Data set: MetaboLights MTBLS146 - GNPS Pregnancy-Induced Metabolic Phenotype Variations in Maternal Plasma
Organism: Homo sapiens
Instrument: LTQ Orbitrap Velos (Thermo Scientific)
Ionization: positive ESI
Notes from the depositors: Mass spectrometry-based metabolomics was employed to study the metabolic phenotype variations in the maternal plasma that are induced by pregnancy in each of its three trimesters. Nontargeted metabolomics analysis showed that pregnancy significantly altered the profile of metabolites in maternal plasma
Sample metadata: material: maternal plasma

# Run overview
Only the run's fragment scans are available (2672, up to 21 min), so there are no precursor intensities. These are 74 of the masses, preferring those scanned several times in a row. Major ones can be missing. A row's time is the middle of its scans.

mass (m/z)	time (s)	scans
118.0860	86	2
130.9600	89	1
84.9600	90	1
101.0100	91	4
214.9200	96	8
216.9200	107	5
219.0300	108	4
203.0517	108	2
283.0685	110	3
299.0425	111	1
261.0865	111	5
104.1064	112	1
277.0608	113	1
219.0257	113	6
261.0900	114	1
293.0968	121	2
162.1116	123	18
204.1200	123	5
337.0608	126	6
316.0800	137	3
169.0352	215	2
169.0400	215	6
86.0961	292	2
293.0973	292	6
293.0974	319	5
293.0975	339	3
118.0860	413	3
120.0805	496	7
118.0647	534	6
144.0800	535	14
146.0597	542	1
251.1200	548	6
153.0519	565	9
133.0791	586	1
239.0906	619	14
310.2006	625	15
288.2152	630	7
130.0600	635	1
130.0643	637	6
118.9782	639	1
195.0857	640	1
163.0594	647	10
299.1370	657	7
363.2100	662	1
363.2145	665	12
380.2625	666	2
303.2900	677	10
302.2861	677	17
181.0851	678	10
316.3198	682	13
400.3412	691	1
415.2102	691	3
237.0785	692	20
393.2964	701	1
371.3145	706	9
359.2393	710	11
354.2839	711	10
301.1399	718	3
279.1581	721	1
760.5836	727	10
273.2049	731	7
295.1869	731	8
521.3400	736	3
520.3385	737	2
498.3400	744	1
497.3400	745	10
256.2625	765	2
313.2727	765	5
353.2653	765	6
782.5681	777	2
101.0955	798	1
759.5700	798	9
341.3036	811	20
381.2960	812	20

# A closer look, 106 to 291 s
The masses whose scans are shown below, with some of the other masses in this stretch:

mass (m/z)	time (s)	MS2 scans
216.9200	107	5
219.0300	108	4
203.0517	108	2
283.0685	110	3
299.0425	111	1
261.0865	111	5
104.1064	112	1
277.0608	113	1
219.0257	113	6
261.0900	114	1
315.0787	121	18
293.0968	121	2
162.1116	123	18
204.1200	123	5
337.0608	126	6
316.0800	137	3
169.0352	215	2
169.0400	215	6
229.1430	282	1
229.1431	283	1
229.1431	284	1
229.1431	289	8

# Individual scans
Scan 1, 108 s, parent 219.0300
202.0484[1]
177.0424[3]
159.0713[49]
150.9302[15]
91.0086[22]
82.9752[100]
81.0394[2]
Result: Likely inorganic or metal-containing ion. A better scan would help confirm this. (p = 0.78)

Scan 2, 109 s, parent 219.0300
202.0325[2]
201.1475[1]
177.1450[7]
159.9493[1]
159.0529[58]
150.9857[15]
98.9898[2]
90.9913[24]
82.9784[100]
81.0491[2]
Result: Likely inorganic or metal-containing ion. A better scan would help confirm this. (p = 0.78)

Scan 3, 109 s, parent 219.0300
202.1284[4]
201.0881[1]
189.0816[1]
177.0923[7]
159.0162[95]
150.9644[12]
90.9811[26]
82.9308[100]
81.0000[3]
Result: Likely inorganic or metal-containing ion. A better scan would help confirm this. (p = 0.78)

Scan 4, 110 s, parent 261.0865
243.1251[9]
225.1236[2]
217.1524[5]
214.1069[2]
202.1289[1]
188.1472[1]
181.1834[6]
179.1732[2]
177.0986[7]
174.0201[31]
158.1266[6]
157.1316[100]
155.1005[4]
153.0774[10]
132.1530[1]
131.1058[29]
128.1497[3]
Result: Ion formula C8H18N2NaO4S+; adduct and structure open. A better scan would help confirm this.

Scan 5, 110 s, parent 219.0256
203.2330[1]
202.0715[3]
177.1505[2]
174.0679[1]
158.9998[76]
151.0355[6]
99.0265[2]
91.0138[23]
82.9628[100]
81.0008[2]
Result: Likely inorganic or metal-containing ion. A better scan would help confirm this. (p = 0.78)

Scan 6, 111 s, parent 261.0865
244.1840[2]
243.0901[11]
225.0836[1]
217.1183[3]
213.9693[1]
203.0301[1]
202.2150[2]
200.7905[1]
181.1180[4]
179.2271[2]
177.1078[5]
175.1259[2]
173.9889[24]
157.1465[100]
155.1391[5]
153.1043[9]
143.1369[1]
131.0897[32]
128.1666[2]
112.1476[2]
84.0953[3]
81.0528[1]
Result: Ion formula C8H18N2NaO4S+; adduct and structure open. A better scan would help confirm this. Much of the strong signal is not assigned to this ion.

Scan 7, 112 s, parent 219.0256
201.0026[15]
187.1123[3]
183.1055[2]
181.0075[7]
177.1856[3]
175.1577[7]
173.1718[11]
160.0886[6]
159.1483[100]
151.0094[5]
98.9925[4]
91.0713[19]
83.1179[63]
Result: Likely inorganic or metal-containing ion. A better scan would help confirm this. (p = 0.76)

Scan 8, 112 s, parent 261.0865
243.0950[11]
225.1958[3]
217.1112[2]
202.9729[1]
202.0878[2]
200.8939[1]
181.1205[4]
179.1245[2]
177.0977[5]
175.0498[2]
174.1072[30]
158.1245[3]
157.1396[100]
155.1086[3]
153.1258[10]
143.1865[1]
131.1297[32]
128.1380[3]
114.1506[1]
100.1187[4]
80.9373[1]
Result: Ion formula C8H18N2NaO4S+; adduct and structure open. A better scan would help confirm this. Much of the strong signal is not assigned to this ion.

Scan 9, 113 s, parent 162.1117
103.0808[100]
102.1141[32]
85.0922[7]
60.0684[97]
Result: Ion formula probably C7H16NO3+. A better scan would help confirm this. Much of the strong signal is not assigned to this ion.

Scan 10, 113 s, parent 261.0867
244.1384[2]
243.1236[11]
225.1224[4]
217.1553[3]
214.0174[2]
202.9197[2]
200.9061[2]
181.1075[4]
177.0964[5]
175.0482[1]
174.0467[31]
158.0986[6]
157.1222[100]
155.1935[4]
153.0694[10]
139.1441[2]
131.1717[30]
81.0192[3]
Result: Ion formula C8H18N2NaO4S+; adduct and structure open. A better scan would help confirm this. Much of the strong signal is not assigned to this ion.

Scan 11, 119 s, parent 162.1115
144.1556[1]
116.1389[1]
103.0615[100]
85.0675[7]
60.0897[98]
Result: Ion formula probably C7H16NO3+. A better scan would help confirm this. (p = 0.85)

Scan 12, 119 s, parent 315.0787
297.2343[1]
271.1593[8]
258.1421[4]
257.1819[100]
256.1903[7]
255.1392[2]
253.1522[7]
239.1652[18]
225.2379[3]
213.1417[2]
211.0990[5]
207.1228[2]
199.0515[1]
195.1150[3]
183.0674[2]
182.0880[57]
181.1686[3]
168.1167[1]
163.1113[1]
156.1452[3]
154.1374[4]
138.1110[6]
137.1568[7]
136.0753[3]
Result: Ion formula C10H16N2NaO8+; adduct and structure open. A better scan would help confirm this. Much of the strong signal is not assigned to this ion.

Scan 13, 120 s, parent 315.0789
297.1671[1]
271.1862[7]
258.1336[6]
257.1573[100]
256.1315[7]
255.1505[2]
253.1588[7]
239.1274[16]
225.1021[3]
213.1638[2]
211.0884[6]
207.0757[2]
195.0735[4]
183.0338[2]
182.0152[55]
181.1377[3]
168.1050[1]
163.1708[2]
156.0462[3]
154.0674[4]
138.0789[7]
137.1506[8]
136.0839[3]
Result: Ion formula C10H16N2NaO8+; adduct and structure open. A better scan would help confirm this. Much of the strong signal is not assigned to this ion.

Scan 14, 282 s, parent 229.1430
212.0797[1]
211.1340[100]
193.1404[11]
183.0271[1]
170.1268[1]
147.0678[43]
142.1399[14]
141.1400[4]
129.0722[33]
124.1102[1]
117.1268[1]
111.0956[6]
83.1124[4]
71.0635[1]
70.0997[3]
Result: Ion formula probably C12H21O4+. A better scan would help confirm this. Much of the strong signal is not assigned to this ion.

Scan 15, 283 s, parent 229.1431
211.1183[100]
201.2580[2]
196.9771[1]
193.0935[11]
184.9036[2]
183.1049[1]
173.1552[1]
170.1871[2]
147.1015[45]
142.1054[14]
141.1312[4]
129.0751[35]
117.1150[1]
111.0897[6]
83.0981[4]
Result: Ion formula C12H21O4+; adduct and structure open. A better scan would help confirm this. Much of the strong signal is not assigned to this ion.

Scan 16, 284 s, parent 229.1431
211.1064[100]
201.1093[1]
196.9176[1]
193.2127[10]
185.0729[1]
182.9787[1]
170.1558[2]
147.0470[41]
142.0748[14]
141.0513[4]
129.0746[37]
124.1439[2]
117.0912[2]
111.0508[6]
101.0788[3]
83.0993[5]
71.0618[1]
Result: Ion formula C12H21O4+; adduct and structure open. A better scan would help confirm this. Much of the strong signal is not assigned to this ion.

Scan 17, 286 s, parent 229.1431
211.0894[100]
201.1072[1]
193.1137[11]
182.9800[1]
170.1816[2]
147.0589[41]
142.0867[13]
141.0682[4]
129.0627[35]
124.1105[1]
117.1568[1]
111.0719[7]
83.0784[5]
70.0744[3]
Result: Ion formula C12H21O4+; adduct and structure open. A better scan would help confirm this. Much of the strong signal is not assigned to this ion.

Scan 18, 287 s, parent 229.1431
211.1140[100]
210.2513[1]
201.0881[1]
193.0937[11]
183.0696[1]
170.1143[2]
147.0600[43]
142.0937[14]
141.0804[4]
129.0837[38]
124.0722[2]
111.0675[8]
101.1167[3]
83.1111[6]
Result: Ion formula probably C12H21O4+. A better scan would help confirm this. Much of the strong signal is not assigned to this ion.

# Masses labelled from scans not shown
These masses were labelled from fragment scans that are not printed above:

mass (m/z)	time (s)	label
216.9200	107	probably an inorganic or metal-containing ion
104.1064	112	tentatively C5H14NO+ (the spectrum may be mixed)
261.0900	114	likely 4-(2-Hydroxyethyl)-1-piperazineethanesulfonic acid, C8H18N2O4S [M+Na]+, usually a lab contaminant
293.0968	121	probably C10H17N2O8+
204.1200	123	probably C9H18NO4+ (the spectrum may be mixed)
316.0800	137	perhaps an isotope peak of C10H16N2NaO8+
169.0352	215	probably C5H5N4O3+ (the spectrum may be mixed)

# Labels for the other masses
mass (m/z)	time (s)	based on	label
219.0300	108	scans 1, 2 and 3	probably an inorganic or metal-containing ion
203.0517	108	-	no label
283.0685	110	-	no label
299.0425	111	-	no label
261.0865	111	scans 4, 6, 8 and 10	probably C8H18N2NaO4S+
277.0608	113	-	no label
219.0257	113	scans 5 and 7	probably an inorganic or metal-containing ion
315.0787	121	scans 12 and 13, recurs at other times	probably C10H16N2NaO8+ (the spectrum may be mixed) (perhaps background, or a peak's tail)
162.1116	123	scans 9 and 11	tentatively C7H16NO3+ (the spectrum may be mixed)
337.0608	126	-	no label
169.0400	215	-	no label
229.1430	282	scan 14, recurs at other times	tentatively C12H21O4+ (the spectrum may be mixed) (perhaps background, or a peak's tail)
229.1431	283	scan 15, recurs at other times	probably C12H21O4+ (the spectrum may be mixed) (perhaps background, or a peak's tail)
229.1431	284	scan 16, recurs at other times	probably C12H21O4+ (the spectrum may be mixed) (perhaps background, or a peak's tail)
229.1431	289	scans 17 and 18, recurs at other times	probably C12H21O4+ (the spectrum may be mixed) (perhaps background, or a peak's tail)